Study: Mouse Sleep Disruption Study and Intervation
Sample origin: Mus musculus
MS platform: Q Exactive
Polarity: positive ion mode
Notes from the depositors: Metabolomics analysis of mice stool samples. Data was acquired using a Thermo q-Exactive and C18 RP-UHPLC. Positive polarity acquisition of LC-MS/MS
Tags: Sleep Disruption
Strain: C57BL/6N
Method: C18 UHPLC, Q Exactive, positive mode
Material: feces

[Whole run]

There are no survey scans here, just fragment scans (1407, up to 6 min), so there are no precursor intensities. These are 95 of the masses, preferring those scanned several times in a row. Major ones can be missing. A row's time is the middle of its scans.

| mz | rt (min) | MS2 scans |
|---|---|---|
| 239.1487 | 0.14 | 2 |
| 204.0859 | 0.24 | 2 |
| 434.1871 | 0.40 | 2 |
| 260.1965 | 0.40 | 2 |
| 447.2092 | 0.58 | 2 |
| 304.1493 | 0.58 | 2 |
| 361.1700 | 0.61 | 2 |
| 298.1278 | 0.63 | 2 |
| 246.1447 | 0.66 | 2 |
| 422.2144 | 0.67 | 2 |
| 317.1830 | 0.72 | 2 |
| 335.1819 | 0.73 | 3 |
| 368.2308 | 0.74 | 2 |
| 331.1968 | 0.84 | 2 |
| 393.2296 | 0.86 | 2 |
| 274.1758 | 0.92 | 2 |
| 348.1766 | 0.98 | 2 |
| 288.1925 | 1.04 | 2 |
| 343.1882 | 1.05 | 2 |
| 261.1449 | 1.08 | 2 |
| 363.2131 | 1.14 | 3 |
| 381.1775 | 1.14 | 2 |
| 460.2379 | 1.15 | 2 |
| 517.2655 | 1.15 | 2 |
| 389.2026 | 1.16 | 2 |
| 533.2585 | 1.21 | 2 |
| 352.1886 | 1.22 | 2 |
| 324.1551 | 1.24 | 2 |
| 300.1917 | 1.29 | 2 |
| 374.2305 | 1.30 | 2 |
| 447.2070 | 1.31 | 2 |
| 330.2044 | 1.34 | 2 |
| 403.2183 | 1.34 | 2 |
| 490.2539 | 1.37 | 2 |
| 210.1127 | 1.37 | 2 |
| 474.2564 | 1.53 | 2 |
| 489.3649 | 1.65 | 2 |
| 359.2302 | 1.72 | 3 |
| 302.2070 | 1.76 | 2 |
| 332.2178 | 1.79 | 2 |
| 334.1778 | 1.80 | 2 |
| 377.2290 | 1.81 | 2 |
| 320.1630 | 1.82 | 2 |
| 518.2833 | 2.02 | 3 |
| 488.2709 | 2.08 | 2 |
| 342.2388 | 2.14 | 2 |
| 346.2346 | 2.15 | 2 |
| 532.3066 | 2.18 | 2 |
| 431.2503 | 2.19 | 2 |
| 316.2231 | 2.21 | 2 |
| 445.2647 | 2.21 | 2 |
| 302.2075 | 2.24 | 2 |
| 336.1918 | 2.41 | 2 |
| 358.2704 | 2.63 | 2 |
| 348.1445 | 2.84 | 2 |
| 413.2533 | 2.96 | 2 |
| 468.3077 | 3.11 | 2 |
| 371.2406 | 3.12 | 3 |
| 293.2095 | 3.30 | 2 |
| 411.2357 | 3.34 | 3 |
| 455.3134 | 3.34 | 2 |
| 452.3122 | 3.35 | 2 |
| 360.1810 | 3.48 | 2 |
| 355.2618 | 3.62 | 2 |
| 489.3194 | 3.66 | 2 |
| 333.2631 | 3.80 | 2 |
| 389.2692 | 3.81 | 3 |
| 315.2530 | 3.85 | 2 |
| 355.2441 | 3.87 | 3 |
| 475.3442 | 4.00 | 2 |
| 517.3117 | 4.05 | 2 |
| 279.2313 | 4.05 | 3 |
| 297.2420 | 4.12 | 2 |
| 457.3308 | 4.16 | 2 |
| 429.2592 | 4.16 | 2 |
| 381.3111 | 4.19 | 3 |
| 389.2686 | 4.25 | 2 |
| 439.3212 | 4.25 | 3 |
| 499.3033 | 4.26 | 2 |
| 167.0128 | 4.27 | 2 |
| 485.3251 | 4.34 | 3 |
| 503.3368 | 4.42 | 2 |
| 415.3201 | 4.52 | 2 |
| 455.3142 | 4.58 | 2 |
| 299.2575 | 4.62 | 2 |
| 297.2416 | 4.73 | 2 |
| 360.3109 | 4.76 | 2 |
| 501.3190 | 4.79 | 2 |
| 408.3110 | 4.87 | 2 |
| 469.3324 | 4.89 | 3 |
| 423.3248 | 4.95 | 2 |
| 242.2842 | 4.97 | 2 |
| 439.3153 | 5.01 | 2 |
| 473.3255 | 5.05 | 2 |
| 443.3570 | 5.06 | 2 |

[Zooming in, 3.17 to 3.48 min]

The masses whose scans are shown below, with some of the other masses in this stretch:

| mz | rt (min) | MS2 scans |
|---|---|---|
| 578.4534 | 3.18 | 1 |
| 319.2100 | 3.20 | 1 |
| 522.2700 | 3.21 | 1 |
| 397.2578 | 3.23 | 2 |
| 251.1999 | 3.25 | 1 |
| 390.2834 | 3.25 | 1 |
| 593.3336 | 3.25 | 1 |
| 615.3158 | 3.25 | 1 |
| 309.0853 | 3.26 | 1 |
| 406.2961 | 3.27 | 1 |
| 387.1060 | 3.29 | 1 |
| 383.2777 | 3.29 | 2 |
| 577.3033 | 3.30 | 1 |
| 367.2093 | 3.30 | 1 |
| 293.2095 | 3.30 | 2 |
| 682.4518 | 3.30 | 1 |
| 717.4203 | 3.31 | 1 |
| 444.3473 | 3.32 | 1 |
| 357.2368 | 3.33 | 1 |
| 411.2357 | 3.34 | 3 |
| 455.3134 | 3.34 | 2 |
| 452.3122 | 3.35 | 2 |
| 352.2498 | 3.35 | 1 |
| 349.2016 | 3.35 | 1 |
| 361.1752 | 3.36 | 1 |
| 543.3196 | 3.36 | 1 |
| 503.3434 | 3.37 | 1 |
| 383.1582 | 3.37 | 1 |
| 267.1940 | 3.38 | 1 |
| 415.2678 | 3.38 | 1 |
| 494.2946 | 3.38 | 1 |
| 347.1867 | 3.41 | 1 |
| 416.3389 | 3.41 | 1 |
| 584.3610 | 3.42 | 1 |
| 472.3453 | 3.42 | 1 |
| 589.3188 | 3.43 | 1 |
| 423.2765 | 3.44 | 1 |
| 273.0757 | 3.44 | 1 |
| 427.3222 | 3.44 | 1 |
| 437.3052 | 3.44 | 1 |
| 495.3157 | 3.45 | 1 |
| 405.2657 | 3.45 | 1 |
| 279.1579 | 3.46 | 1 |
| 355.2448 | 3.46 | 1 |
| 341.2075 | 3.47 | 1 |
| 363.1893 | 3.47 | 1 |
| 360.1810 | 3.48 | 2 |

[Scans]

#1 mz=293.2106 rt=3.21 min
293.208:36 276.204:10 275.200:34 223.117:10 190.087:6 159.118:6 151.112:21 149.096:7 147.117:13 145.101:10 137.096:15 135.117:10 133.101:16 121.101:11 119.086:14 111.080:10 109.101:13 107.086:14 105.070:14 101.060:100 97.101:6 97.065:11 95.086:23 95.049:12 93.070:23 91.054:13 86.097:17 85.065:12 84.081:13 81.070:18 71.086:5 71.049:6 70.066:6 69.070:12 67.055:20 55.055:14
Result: Level 4: C18H29O3+.
Fragment ions: 55.055 C4H7+; 67.055 C5H7+; 69.070 C5H9+; 71.049 C4H7O+; 71.086 C5H11+; 81.070 C6H9+; 85.065 C5H9O+; 91.054 C7H7+; 93.070 C7H9+; 95.049 C6H7O+; 95.086 C7H11+; 97.065 C6H9O+; 97.101 C7H13+; 101.060 C5H9O2+; 105.070 C8H9+; 107.086 C8H11+; 109.101 C8H13+; 111.080 C7H11O+; 119.086 C9H11+; 121.101 C9H13+; 133.101 C10H13+; 135.117 C10H15+; 137.096 C9H13O+; 145.101 C11H13+; 147.117 C11H15+; 149.096 C10H13O+; 151.112 C10H15O+; 159.118 C12H15+; 275.200 C18H27O2+ (H2O lost); 293.208 precursor

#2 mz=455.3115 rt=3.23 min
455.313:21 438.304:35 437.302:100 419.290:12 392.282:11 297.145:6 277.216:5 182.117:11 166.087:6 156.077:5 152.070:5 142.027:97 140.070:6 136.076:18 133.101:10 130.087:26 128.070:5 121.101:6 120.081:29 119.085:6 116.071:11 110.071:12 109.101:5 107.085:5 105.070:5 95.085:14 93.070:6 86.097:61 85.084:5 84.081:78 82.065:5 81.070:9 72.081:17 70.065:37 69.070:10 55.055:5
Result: Precursor loses H2O to 437.302, 2 H2O to 419.290. By mass alone: 133.101 C10H13+, 130.087 C6H12NO2+, 121.101 C9H13+, 119.085 C9H11+, 116.071 C5H10NO2+, 110.071 C5H8N3+, 109.101 C8H13+, 95.085 C7H11+, 93.070 C7H9+, 86.097 C5H12N+, 84.081 C5H10N+, 81.070 C6H9+, 72.081 C4H10N+, 70.065 C4H8N+, 69.070 C5H9+.

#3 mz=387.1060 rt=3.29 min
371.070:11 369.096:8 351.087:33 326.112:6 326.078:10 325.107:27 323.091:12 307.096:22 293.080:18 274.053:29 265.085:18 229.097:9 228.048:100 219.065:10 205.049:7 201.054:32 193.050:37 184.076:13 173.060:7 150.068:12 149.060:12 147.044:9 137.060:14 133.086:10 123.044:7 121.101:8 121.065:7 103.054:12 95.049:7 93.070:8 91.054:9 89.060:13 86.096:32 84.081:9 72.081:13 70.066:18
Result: Formula candidates: C12H23N2O10S+ 0.11. Precursor loses 2 H2O to 351.087, CH2O2 + H2O to 323.091. By mass alone: 121.101 C9H13+, 121.065 C8H9O+, 103.054 C8H7+, 93.070 C7H9+, 91.054 C7H7+, 89.060 C4H9O2+, 86.096 C5H12N+, 84.081 C5H10N+, 72.081 C4H10N+, 70.066 C4H8N+.

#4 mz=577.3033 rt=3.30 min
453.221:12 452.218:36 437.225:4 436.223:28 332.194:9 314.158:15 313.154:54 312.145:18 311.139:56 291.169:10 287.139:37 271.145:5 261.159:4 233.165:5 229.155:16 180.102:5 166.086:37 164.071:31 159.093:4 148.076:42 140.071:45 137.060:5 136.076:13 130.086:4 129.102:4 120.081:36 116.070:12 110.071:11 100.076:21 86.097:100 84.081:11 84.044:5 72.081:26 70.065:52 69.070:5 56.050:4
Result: Ion formula probably C32H41N4O6+.
Fragment ions: 56.050 C3H6N+; 69.070 C5H9+; 70.065 C4H8N+; 72.081 C4H10N+; 84.044 C4H6NO+; 84.081 C5H10N+; 86.097 C5H12N+; 100.076 C5H10NO+; 110.071 C5H8N3+; 116.070 C5H10NO2+; 130.086 C6H12NO2+; 136.076 C8H10NO+; 137.060 C8H9O2+; 140.071 C7H10NO2+; 148.076 C9H10NO+; 159.093 C10H11N2+; 164.071 C9H10NO2+; 166.086 C9H12NO2+; 180.102 C10H14NO2+; 229.155 C11H21N2O3+; 233.165 C14H21N2O+; 261.159 C15H21N2O2+; 271.145 C16H19N2O2+; 287.139 C16H19N2O3+; 291.169 C16H23N2O3+; 311.139 C18H19N2O3+; 313.154 C18H21N2O3+; 436.223 C25H30N3O4+; 452.218 C25H30N3O5+

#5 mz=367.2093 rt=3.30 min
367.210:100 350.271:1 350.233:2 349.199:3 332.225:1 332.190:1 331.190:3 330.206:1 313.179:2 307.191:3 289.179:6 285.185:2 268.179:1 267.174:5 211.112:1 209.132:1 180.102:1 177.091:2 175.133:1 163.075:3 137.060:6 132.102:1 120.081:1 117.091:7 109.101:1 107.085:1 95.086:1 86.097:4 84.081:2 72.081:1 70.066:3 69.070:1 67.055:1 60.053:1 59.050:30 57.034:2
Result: Precursor loses H2O to 349.199. By mass alone: 86.097 C5H12N+, 84.081 C5H10N+, 70.066 C4H8N+, 59.050 C3H7O+, 57.034 C3H5O+.

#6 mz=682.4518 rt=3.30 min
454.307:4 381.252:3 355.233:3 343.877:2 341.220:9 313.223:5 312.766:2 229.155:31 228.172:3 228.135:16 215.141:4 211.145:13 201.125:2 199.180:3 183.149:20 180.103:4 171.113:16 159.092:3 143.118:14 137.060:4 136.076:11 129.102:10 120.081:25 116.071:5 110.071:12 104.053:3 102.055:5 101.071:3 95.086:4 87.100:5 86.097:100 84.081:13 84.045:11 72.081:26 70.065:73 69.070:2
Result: By mass alone: 116.071 C5H10NO2+, 110.071 C5H8N3+, 86.097 C5H12N+, 84.081 C5H10N+, 84.045 C4H6NO+, 72.081 C4H10N+, 70.065 C4H8N+.

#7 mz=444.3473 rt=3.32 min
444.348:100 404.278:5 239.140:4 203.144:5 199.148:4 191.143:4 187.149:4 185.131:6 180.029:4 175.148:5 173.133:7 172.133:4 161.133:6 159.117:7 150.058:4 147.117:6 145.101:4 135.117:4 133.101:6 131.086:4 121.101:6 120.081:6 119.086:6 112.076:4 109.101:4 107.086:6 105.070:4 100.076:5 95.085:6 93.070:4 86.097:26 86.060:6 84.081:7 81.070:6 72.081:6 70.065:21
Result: Ion formula probably C28H46NO3+.
Fragment ions: 70.065 C4H8N+; 72.081 C4H10N+; 81.070 C6H9+; 84.081 C5H10N+; 86.060 C4H8NO+; 86.097 C5H12N+; 93.070 C7H9+; 95.085 C7H11+; 100.076 C5H10NO+; 105.070 C8H9+; 107.086 C8H11+; 109.101 C8H13+; 112.076 C6H10NO+; 119.086 C9H11+; 121.101 C9H13+; 131.086 C10H11+; 133.101 C10H13+; 135.117 C10H15+; 145.101 C11H13+; 147.117 C11H15+; 159.117 C12H15+; 161.133 C12H17+; 172.133 C9H18NO2+; 173.133 C13H17+; 175.148 C13H19+; 187.149 C14H19+; 191.143 C13H19O+; 199.148 C15H19+; 203.144 C14H19O+; 444.348 precursor

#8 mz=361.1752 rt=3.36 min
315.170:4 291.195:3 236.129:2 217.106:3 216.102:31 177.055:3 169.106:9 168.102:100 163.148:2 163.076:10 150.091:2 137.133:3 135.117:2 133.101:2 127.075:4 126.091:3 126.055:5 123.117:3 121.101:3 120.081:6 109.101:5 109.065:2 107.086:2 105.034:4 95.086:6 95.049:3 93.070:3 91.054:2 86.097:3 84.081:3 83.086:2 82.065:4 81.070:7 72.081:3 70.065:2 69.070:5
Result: Likely formula C19H24N2O5 ([M+H]+, ion C19H25N2O5+). Likely class: Carboxylic acids and derivatives.
Fragment ions: 69.070 C5H9+; 81.070 C6H9+; 82.065 C5H8N+; 95.086 C7H11+; 109.101 C8H13+; 126.055 C6H8NO2+; 127.075 C7H11O2+; 163.076 C10H11O2+; 168.102 C9H14NO2+; 216.102 C13H14NO2+; 315.170 C18H23N2O3+ (CH2O2 lost)

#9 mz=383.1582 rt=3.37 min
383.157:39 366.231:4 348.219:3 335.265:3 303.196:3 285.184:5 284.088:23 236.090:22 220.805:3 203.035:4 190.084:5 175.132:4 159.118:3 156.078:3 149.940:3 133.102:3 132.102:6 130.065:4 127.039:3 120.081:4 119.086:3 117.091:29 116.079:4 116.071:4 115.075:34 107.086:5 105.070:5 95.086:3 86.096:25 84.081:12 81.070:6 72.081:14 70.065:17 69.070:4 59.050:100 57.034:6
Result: Comes out with scan 8, and together they fit one molecule, C19H24N2O5, as [M+H]+ there and [M+Na]+ here. That would make the ion C19H24N2NaO5+.
Fragment ions: 57.034 C3H5O+; 59.050 C3H7O+; 70.065 C4H8N+; 72.081 C4H10N+; 81.070 C6H9+; 84.081 C5H10N+; 86.096 C5H12N+; 105.070 C8H9+; 107.086 C8H11+; 115.075 C6H11O2+; 117.091 C6H13O2+; 130.065 C9H8N+; 132.102 C6H14NO2+; 190.084 C9H13NNaO2+; 236.090 C10H15NNaO4+; 284.088 C14H15NNaO4+ (C5H9NO lost); 383.157 precursor

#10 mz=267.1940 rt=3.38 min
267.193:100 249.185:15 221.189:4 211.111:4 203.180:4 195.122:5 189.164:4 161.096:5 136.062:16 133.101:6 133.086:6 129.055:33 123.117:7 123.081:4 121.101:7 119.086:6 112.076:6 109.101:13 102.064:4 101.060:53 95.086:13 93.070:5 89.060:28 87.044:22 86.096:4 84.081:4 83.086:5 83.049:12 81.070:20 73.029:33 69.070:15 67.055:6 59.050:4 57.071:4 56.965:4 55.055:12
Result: By mass alone: 133.101 C10H13+, 123.117 C9H15+, 123.081 C8H11O+, 121.101 C9H13+, 119.086 C9H11+, 109.101 C8H13+, 95.086 C7H11+, 93.070 C7H9+, 89.060 C4H9O2+, 87.044 C4H7O2+, 86.096 C5H12N+, 83.086 C6H11+, 81.070 C6H9+, 73.029 C3H5O2+, 69.070 C5H9+, 67.055 C5H7+, 59.050 C3H7O+, 57.071 C4H9+, 55.055 C4H7+.

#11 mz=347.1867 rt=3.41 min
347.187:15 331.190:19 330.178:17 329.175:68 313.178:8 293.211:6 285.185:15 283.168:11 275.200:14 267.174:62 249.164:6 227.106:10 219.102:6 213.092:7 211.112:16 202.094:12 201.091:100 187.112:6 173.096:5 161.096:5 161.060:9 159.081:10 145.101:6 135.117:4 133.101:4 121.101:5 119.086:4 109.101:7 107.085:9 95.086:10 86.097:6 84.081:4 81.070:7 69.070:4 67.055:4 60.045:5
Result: Ion formula C20H27O5+; adduct and structure open.
Fragment ions: 67.055 C5H7+; 81.070 C6H9+; 95.086 C7H11+; 107.085 C8H11+; 109.101 C8H13+; 119.086 C9H11+; 121.101 C9H13+; 133.101 C10H13+; 145.101 C11H13+; 159.081 C11H11O+; 161.060 C10H9O2+; 161.096 C11H13O+; 173.096 C12H13O+; 187.112 C13H15O+; 201.091 C13H13O2+; 211.112 C15H15O+; 213.092 C14H13O2+; 219.102 C13H15O3+; 227.106 C15H15O2+; 249.164 C19H21+; 267.174 C19H23O+ (CH4O4 lost); 275.200 C18H27O2+ (C2O3 lost); 283.168 C19H23O2+ (CH2O2 + H2O lost); 285.185 C19H25O2+ (CH2O3 lost); 329.175 C20H25O4+ (H2O lost); 347.187 precursor

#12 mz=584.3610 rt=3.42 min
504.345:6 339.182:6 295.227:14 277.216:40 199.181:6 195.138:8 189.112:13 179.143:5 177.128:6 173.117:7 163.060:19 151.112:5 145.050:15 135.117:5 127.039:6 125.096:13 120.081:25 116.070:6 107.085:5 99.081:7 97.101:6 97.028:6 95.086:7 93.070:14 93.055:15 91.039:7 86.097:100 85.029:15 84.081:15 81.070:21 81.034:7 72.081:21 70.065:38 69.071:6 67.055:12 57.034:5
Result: Ion formula probably C27H54NO12+. A better scan would help confirm this.
Fragment ions: 57.034 C3H5O+; 67.055 C5H7+; 69.071 C5H9+; 81.034 C5H5O+; 81.070 C6H9+; 85.029 C4H5O2+; 91.039 C3H7O3+; 93.055 C3H9O3+; 93.070 C7H9+; 95.086 C7H11+; 97.028 C5H5O2+; 97.101 C7H13+; 99.081 C6H11O+; 107.085 C8H11+; 125.096 C8H13O+; 127.039 C6H7O3+; 135.117 C10H15+; 145.050 C6H9O4+; 151.112 C10H15O+; 163.060 C6H11O5+; 173.117 C9H17O3+; 177.128 C12H17O+; 179.143 C12H19O+; 189.112 C9H17O4+; 195.138 C12H19O2+; 277.216 C18H29O2+; 295.227 C18H31O3+

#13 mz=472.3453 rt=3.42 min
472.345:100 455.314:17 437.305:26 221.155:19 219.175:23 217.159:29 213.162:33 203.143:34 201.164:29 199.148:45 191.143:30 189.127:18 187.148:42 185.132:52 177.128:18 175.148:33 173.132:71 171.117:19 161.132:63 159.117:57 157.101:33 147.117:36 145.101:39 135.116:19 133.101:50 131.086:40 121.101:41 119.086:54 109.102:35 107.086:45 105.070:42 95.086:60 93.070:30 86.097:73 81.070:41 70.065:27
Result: Formula candidates: C26H50NO4S+ 0.86. If right, neutral C26H49NO4S, [M+H]+. Assuming C26H50NO4S+: assigned product ions: 221.155 C14H21O2+, 219.175 C15H23O+, 217.159 C15H21O+, 203.143 C14H19O+, 201.164 C15H21+, 199.148 C15H19+, 191.143 C13H19O+, 189.127 C13H17O+, 187.148 C14H19+, 185.132 C14H17+, 177.128 C12H17O+, 175.148 C13H19+, 173.132 C13H17+, 171.117 C13H15+, 161.132 C12H17+, 159.117 C12H15+, 157.101 C12H13+, 147.117 C11H15+, 145.101 C11H13+, 135.116 C10H15+, 133.101 C10H13+, 131.086 C10H11+, 121.101 C9H13+, 119.086 C9H11+, 109.102 C8H13+, 107.086 C8H11+, 105.070 C8H9+, 95.086 C7H11+, 93.070 C7H9+, 86.097 C5H12N+, 81.070 C6H9+, 70.065 C4H8N+.

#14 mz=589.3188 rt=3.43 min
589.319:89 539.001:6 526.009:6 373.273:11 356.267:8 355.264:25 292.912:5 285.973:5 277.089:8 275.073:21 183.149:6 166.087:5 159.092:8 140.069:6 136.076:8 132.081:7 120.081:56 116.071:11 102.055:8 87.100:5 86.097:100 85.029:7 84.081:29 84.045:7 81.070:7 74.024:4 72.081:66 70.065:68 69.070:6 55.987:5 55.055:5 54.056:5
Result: Formula candidates: C25H45N6O10+ 0.08. By mass alone: 159.092 C10H11N2+, 136.076 C8H10NO+, 132.081 C9H10N+, 116.071 C5H10NO2+, 102.055 C4H8NO2+, 86.097 C5H12N+, 85.029 C4H5O2+, 84.081 C5H10N+, 84.045 C4H6NO+, 81.070 C6H9+, 72.081 C4H10N+, 70.065 C4H8N+, 69.070 C5H9+, 55.055 C4H7+.

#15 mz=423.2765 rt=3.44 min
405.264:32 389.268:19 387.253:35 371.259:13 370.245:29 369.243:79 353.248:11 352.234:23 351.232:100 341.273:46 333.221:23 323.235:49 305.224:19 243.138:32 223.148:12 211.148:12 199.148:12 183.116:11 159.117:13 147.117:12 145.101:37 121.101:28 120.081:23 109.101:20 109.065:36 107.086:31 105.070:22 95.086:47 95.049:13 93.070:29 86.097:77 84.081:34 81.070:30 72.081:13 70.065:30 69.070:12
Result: Formula candidates: C25H35N4O2+ 0.15. By mass alone: 159.117 C12H15+, 147.117 C11H15+, 145.101 C11H13+, 121.101 C9H13+, 109.101 C8H13+, 107.086 C8H11+, 105.070 C8H9+, 95.086 C7H11+, 95.049 C6H7O+, 93.070 C7H9+, 86.097 C5H12N+, 84.081 C5H10N+, 81.070 C6H9+, 72.081 C4H10N+, 70.065 C4H8N+, 69.070 C5H9+.

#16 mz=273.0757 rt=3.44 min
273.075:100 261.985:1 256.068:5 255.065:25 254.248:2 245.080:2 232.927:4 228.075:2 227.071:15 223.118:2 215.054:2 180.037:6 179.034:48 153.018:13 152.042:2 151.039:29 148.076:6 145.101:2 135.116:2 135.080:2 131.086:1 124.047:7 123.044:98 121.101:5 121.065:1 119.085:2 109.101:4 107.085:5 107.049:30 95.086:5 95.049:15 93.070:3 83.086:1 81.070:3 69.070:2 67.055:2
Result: [M+H]+ of C15H12O5; best candidate, uncertain: BIDD:ER0071, O=C1c2c(O)cc(O)cc2OCC1c1ccc(O)cc1. Likely class: Isoflavonoids.
Fragment ions: 95.049 C6H7O+; 107.049 C7H7O+; 123.044 C7H7O2+; 151.039 C8H7O3+; 153.018 C7H5O4+; 179.034 C9H7O4+ (C6H6O lost); 227.071 C14H11O3+ (CH2O2 lost); 255.065 C15H11O4+ (H2O lost); 273.075 precursor
Possible structures for C15H12O5 [M+H]+ (probability): 0.51 BIDD:ER0071, O=C1c2c(O)cc(O)cc2OCC1c1ccc(O)cc1; 0.18 6-Hydroxydihydrodaidzein, O=C1c2cc(O)c(O)cc2OCC1c1ccc(O)cc1; 0.05 8-Hydroxydihydrodaidzein, O=C1c2ccc(O)c(O)c2OCC1c1ccc(O)cc1; 0.04 7,8-dihydroxy-3-(4-hydroxyphenyl)-3,4-dihydrochromen-2-one, O=C1Oc2c(ccc(O)c2O)CC1c1ccc(O)cc1; 0.22 other

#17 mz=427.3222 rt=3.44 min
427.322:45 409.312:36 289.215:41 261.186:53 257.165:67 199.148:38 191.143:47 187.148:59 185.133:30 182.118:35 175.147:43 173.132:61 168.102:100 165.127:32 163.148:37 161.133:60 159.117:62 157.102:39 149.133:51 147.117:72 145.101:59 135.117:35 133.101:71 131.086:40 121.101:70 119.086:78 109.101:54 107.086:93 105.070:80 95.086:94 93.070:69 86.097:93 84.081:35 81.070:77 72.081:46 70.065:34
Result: Precursor loses H2O to 409.312. By mass alone: 173.132 C13H17+, 163.148 C12H19+, 161.133 C12H17+, 159.117 C12H15+, 157.102 C12H13+, 149.133 C11H17+, 147.117 C11H15+, 145.101 C11H13+, 135.117 C10H15+, 133.101 C10H13+, 131.086 C10H11+, 121.101 C9H13+, 119.086 C9H11+, 109.101 C8H13+, 107.086 C8H11+, 105.070 C8H9+, 95.086 C7H11+, 93.070 C7H9+, 86.097 C5H12N+, 84.081 C5H10N+, 81.070 C6H9+, 72.081 C4H10N+, 70.065 C4H8N+.

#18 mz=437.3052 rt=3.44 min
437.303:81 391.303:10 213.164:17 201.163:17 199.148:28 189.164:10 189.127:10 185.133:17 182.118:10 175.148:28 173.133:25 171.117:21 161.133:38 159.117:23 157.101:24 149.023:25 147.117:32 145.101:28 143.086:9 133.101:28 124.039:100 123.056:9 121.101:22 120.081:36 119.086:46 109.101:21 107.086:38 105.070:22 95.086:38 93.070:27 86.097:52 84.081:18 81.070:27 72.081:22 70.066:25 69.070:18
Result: By mass alone: 173.133 C13H17+, 171.117 C13H15+, 161.133 C12H17+, 159.117 C12H15+, 157.101 C12H13+, 147.117 C11H15+, 145.101 C11H13+, 143.086 C11H11+, 133.101 C10H13+, 123.056 C6H7N2O+, 121.101 C9H13+, 119.086 C9H11+, 109.101 C8H13+, 107.086 C8H11+, 105.070 C8H9+, 95.086 C7H11+, 93.070 C7H9+, 86.097 C5H12N+, 84.081 C5H10N+, 81.070 C6H9+, 72.081 C4H10N+, 70.066 C4H8N+, 69.070 C5H9+.

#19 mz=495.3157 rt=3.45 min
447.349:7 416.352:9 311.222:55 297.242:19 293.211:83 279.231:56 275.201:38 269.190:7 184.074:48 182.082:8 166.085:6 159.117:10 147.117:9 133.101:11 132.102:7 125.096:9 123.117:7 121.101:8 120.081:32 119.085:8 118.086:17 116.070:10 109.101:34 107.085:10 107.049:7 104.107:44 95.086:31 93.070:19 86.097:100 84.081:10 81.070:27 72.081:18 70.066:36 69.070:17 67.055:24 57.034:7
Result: By mass alone: 159.117 C12H15+, 147.117 C11H15+, 133.101 C10H13+, 125.096 C8H13O+, 123.117 C9H15+, 121.101 C9H13+, 119.085 C9H11+, 118.086 C5H12NO2+, 116.070 C5H10NO2+, 109.101 C8H13+, 107.085 C8H11+, 104.107 C5H14NO+, 95.086 C7H11+, 93.070 C7H9+, 86.097 C5H12N+, 84.081 C5H10N+, 81.070 C6H9+, 72.081 C4H10N+, 70.066 C4H8N+, 69.070 C5H9+, 67.055 C5H7+, 57.034 C3H5O+.

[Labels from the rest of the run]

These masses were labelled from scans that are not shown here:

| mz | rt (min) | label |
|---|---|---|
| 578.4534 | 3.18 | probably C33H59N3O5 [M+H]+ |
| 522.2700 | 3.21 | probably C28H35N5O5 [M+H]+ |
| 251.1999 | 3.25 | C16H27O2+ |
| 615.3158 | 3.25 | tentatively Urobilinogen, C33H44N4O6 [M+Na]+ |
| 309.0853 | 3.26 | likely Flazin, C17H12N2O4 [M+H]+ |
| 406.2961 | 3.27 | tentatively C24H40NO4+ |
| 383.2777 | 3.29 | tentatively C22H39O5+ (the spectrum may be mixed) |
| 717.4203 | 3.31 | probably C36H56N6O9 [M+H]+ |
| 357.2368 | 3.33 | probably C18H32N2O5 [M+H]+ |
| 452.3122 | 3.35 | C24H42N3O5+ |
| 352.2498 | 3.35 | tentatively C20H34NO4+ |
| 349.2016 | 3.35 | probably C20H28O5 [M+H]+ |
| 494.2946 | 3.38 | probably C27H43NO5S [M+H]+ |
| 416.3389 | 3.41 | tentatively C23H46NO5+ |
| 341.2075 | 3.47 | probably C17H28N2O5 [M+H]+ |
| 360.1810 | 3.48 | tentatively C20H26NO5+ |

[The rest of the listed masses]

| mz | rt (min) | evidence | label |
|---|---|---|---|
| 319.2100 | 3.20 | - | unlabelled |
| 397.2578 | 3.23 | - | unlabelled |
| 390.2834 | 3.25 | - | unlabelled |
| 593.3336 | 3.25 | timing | probably [M+H]+ of the molecule that gives 615.3158 (tentatively Urobilinogen) |
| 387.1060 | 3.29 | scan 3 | unlabelled |
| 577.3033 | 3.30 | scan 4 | tentatively C32H41N4O6+ |
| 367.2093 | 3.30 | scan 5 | unlabelled |
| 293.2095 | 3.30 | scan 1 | C18H29O3+ |
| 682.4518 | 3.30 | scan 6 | unlabelled |
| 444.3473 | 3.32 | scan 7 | tentatively C28H46NO3+ |
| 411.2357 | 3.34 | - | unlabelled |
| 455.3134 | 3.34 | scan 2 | unlabelled |
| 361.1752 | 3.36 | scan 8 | probably C19H24N2O5 [M+H]+ |
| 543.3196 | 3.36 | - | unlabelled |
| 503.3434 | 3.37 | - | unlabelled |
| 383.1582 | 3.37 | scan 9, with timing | probably [M+Na]+ of the molecule that gives 361.1752 (C19H24N2O5) |
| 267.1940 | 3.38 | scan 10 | unlabelled |
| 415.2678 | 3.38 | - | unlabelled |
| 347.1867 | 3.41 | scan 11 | C20H27O5+ |
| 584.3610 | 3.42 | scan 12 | tentatively C27H54NO12+ |
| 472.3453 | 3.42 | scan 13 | unlabelled |
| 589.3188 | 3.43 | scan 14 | unlabelled |
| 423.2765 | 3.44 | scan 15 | unlabelled |
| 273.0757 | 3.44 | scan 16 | tentatively BIDD:ER0071, C15H12O5 [M+H]+ |
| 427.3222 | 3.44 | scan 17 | unlabelled |
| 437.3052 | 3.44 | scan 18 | unlabelled |
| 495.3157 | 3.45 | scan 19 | unlabelled |
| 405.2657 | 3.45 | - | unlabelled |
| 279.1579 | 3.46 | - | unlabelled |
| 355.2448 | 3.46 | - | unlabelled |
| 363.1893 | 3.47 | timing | probably [M+Na]+ of the molecule that gives 341.2075 (C17H28N2O5) |

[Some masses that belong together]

- At 3.25 min, 2 masses probably come from one molecule, tentatively Urobilinogen (C33H44N4O6): 615.3158 [M+Na]+ and 593.3336 [M+H]+.
- At 3.36 min, 2 masses probably come from one molecule, C19H24N2O5: 361.1752 [M+H]+ and 383.1582 [M+Na]+.
- At 3.47 min, 2 masses probably come from one molecule, C17H28N2O5: 341.2075 [M+H]+ and 363.1893 [M+Na]+.